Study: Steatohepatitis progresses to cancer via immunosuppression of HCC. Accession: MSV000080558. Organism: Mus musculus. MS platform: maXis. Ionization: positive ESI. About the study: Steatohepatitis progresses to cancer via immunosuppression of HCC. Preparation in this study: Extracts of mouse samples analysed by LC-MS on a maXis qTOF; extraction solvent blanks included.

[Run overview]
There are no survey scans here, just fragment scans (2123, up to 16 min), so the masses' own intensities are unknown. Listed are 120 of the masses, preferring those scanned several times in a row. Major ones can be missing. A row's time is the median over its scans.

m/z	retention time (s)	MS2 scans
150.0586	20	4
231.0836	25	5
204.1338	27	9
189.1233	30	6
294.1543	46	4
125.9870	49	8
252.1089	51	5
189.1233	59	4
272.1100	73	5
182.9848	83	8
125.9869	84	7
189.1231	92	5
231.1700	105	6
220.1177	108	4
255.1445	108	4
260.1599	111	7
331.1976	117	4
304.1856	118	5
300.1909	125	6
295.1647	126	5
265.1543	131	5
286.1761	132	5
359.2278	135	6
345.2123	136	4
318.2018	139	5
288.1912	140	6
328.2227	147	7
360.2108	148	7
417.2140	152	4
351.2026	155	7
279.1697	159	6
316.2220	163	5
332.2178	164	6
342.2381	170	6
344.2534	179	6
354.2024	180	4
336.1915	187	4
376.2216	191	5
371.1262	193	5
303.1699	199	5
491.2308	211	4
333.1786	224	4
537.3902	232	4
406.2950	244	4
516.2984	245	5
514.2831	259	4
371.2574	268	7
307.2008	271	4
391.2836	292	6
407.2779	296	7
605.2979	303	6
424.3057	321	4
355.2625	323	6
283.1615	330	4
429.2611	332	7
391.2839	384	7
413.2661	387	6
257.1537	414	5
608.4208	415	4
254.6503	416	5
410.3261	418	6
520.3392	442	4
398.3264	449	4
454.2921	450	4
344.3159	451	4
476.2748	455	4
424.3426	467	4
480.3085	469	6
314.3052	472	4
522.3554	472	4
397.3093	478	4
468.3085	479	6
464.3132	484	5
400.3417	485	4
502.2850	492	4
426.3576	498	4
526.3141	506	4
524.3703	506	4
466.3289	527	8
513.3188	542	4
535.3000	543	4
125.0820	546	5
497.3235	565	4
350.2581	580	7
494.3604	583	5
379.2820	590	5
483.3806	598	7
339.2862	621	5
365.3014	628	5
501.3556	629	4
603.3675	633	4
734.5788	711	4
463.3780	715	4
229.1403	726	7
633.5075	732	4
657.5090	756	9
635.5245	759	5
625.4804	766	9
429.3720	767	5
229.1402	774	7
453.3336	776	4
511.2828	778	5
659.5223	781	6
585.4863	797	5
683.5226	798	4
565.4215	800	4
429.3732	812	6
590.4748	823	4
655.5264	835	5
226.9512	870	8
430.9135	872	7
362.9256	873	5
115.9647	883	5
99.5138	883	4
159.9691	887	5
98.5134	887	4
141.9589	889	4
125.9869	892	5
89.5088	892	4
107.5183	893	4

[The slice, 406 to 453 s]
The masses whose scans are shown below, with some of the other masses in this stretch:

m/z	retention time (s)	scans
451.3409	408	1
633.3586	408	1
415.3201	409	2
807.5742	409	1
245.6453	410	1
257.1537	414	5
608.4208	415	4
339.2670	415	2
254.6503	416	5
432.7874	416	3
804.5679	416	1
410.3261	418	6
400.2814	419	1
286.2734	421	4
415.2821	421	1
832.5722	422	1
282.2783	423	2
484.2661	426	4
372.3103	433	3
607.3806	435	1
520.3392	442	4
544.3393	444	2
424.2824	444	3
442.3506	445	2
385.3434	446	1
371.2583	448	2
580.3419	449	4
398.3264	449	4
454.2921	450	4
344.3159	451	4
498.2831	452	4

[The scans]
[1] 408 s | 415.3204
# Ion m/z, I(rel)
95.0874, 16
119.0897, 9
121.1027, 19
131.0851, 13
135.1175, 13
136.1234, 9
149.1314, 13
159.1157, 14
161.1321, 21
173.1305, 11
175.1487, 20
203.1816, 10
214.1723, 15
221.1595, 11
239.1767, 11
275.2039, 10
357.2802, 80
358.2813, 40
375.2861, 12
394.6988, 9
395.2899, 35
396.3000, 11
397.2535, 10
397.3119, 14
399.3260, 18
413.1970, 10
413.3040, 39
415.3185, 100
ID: Neutral losses: H2O to 397.3119. Low-mass fragments fit 161.1321 C12H17+, 135.1175 C10H15+, 131.0851 C10H11+.

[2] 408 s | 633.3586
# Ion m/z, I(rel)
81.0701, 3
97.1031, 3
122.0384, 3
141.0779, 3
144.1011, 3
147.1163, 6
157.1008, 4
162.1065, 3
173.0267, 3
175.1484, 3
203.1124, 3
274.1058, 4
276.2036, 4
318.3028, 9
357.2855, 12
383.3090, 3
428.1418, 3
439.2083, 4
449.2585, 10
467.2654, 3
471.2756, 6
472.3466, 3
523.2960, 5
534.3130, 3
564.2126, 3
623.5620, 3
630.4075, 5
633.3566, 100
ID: Low-mass fragments fit 157.1008 C12H13+, 81.0701 C6H9+.

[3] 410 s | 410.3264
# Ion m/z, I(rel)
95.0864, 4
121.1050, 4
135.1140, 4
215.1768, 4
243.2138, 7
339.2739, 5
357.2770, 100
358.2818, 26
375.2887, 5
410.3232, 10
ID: Ion formula C24H44NO4+; adduct and structure open. This scan alone may not settle the call.

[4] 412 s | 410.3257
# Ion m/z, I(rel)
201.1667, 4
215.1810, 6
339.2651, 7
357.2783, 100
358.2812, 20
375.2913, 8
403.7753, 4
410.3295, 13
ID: Likely ChenoDeoxyCholic acid, CC(CCC(=O)O)C1CCC2C3C(O)CC4CC(O)CCC4(C)C3CCC12C or a close isomer (C24H40O4, [M+NH4]+). Likely class: Steroids and steroid derivatives. This scan alone may not settle the call.
Assigned peaks: 215.1810 = C16H23+ | 357.2783 = C24H37O2+ (loss of 2 H2O + NH3) | 375.2913 = C24H39O3+ (loss of H2O + NH3)

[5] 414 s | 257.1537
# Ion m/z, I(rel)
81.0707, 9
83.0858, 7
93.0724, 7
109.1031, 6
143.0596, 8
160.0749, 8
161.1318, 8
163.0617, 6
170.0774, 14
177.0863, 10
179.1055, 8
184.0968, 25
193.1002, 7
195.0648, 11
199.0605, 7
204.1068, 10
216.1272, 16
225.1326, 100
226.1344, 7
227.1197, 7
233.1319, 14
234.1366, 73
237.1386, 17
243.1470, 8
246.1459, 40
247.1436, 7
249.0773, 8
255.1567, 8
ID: Low-mass fragments fit 83.0858 C6H11+, 81.0707 C6H9+.

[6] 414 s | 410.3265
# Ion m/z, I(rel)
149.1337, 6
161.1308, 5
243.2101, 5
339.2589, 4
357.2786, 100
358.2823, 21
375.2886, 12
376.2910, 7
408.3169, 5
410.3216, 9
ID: Ion C24H44NO4+, likely [M+NH4]+ of C24H40O4; structure open. Likely class: Steroids and steroid derivatives.
Ranked candidates for C24H40O4 [M+NH4]+: Deoxycholic acid, CC(CCC(=O)O)C1CCC2C3CCC4CC(O)CCC4(C)C3CC(O)C12C 20% | Hyodeoxycholic acid, CC(CCC(=O)O)C1CCC2C3CC(O)C4CC(O)CCC4(C)C3CCC12C 12% | ChenoDeoxyCholic acid, CC(CCC(=O)O)C1CCC2C3C(O)CC4CC(O)CCC4(C)C3CCC12C 8% | 11beta,12beta-Dihydroxy-5beta-cholan-24-oic Acid, CC(CCC(=O)O)C1CCC2C3CCC4CCCCC4(C)C3C(O)C(O)C12C 7% | CC(CCC(=O)O)C1CCC2C3CCC4CC(O)CCC4(C)C3C(O)CC12C 6% | other 47%
Assigned peaks: 149.1337 = C11H17+ | 357.2786 = C24H37O2+ (loss of 2 H2O + NH3) | 375.2886 = C24H39O3+ (loss of H2O + NH3)

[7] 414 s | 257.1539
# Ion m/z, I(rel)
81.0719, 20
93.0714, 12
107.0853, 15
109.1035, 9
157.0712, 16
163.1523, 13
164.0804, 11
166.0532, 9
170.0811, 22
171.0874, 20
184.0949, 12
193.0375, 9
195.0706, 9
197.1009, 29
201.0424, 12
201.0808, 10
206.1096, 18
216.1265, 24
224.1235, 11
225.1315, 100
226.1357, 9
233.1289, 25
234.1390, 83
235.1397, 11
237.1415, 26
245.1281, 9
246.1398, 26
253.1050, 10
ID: Low-mass fragments fit 107.0853 C8H11+.

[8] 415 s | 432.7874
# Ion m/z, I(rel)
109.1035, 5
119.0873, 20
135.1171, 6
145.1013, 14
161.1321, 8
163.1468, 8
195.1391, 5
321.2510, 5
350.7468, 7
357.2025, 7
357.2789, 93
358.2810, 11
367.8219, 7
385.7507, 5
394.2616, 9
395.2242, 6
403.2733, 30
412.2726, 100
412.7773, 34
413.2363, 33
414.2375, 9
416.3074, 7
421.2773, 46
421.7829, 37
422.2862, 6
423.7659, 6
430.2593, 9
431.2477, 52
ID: Low-mass fragments fit 161.1321 C12H17+, 145.1013 C11H13+, 135.1171 C10H15+.

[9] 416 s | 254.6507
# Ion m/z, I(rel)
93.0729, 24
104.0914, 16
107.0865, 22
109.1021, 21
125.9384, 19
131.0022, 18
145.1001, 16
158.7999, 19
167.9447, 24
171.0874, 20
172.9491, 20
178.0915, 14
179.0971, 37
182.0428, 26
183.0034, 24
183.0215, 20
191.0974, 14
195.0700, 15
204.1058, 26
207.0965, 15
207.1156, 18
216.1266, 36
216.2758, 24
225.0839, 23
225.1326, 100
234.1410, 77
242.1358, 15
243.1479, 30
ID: No confident match or formula.

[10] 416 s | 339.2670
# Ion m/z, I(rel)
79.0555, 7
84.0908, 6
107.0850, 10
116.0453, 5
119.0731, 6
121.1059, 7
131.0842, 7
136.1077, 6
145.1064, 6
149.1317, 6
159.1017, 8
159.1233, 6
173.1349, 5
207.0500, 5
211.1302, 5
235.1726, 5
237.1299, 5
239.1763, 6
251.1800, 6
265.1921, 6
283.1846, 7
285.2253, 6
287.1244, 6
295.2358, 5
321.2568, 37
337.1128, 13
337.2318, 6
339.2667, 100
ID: Neutral losses: H2O to 321.2568. Low-mass fragments fit 107.0850 C8H11+.

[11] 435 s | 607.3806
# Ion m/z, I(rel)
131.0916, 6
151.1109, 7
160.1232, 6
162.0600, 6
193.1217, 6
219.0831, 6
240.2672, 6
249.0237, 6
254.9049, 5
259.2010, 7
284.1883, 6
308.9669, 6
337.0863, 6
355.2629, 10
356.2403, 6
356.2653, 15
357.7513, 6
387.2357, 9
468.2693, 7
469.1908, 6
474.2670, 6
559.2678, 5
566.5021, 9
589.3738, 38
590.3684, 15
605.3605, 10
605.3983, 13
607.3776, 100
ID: Neutral losses: H2O to 589.3738.

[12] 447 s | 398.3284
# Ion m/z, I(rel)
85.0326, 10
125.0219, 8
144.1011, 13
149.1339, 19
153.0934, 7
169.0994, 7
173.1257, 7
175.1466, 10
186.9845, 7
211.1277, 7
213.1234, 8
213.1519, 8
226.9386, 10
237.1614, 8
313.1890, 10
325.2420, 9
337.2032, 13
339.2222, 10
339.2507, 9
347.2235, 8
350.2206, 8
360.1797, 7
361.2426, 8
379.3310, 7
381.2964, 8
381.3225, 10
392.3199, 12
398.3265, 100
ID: Ion formula C23H44NO4+; adduct and structure open. This scan alone may not settle the call.

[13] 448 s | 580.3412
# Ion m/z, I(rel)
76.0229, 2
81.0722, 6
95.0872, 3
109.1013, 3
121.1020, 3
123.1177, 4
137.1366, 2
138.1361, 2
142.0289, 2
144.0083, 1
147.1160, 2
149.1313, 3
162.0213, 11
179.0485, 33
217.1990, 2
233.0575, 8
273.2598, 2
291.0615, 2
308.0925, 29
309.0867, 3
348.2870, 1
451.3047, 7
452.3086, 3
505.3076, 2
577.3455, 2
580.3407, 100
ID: [M+H]+ of C30H49N3O6S; a weak lead is CC(C)=CCCC(C)=CCCC(C)=CCCC(C)=CCSCC(NC(=O)CCC(N)C(=O)O)C(=O)NCC(=O)O or something close to it. Likely class: Carboxylic acids and derivatives.
Assigned peaks: 109.1013 = C8H13+ | 121.1020 = C9H13+ | 123.1177 = C9H15+ | 179.0485 = C5H11N2O3S+ | 217.1990 = C13H29S+ | 233.0575 = C11H9N2O4+ | 273.2598 = C20H33+ | 291.0615 = C13H11N2O6+ | 309.0867 = C17H13N2O4+ | 348.2870 = C17H38N3O4+ | 580.3407 = C30H50N3O6S+ precursor

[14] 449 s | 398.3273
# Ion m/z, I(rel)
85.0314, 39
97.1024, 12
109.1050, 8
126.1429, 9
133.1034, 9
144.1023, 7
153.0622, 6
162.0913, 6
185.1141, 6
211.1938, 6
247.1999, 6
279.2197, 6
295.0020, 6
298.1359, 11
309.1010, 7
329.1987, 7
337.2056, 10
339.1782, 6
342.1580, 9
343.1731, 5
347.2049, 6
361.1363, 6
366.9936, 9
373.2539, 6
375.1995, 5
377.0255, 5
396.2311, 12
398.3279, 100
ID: Ion formula C23H44NO4+; adduct and structure open. This scan alone may not settle the call.

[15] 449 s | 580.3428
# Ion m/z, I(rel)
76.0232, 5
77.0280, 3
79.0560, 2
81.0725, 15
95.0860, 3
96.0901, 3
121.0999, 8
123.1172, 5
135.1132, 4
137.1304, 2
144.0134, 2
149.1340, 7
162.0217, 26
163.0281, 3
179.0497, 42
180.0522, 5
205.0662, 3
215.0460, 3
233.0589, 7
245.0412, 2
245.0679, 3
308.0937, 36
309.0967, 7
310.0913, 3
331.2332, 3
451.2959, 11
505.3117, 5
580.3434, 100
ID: [M+H]+ of C30H49N3O6S; a weak lead is CC(C)=CCCC(C)=CCCC(C)=CCCC(C)=CCSCC(NC(=O)CCC(N)C(=O)O)C(=O)NCC(=O)O or something close to it. Likely class: Carboxylic acids and derivatives.
Assigned peaks: 95.0860 = C7H11+ | 123.1172 = C9H15+ | 135.1132 = C5H15N2O2+ | 205.0662 = C15H9O+ | 215.0460 = C11H7N2O3+ | 310.0913 = C18H16NO2S+ | 451.2959 = C28H39N2O3+ | 505.3117 = C28H45N2O4S+ (loss of C2H5NO2) | 580.3434 = C30H50N3O6S+ precursor

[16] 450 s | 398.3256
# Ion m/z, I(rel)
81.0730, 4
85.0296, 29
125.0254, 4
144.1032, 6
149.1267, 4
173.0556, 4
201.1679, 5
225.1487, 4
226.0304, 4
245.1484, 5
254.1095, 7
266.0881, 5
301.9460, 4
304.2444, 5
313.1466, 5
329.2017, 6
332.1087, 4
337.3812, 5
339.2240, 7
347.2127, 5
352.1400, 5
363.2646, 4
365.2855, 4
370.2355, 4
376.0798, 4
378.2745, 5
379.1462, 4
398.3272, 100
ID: Ion formula C23H44NO4+; adduct and structure open. This scan alone may not settle the call.

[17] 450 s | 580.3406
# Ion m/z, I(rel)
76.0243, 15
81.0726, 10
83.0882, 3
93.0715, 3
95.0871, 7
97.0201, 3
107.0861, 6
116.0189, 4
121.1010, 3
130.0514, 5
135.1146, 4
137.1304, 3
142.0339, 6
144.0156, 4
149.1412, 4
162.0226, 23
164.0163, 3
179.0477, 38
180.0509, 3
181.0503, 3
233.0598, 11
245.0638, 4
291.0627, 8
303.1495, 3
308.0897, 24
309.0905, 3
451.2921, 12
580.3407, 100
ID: [M+H]+ of C30H49N3O6S; a weak lead is CC(C)=CCCC(C)=CCCC(C)=CCCC(C)=CCSCC(NC(=O)CCC(N)C(=O)O)C(=O)NCC(=O)O or something close to it. Likely class: Carboxylic acids and derivatives.
Assigned peaks: 107.0861 = C8H11+ | 121.1010 = C9H13+ | 162.0226 = C5H8NO3S+ | 164.0163 = C8H6NOS+ | 245.0638 = C14H13O2S+ | 291.0627 = C13H11N2O6+ | 303.1495 = C20H19N2O+ | 308.0897 = C13H14N3O6+ | 580.3407 = C30H50N3O6S+ precursor

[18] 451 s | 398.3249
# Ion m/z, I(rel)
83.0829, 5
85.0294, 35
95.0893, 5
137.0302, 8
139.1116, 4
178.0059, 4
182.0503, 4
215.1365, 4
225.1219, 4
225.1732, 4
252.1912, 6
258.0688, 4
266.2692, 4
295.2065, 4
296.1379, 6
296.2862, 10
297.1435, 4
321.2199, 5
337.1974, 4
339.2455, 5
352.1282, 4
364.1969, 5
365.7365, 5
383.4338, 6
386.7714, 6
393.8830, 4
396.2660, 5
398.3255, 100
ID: Ion formula C23H44NO4+; adduct and structure open. This scan alone may not settle the call.

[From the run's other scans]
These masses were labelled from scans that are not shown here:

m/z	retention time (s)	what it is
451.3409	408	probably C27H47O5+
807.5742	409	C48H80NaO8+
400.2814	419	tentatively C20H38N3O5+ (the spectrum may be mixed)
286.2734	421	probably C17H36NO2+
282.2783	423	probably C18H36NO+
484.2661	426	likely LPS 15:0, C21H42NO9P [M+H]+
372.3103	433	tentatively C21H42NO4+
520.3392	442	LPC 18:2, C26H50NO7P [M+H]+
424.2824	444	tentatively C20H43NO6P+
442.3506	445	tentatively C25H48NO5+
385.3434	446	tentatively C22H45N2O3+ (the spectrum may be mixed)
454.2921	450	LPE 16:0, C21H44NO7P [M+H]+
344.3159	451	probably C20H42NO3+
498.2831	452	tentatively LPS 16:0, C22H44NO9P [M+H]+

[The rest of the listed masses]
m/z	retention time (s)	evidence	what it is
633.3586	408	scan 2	unassigned
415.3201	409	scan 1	unassigned
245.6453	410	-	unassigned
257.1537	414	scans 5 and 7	unassigned
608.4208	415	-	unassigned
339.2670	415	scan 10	unassigned
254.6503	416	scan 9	unassigned
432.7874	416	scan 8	unassigned
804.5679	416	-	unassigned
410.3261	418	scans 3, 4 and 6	likely ChenoDeoxyCholic acid or an isomer, C24H40O4 [M+NH4]+
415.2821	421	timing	probably [M+Na]+ of the molecule that gives 410.3261 (likely ChenoDeoxyCholic acid or an isomer)
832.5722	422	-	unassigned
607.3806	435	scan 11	unassigned
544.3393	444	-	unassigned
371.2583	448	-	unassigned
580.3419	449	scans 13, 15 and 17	tentatively CC(C)=CCCC(C)=CCCC(C)=CCCC(C)=CCSCC(NC(=O)CCC(N)C(=O)O)C(=O)NCC(=O)O or an isomer, C30H49N3O6S [M+H]+
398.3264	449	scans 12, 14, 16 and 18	probably C23H44NO4+

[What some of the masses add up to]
- At 418 s, 2 masses probably come from one molecule, likely ChenoDeoxyCholic acid or an isomer (C24H40O4): 410.3261 [M+NH4]+ and 415.2821 [M+Na]+.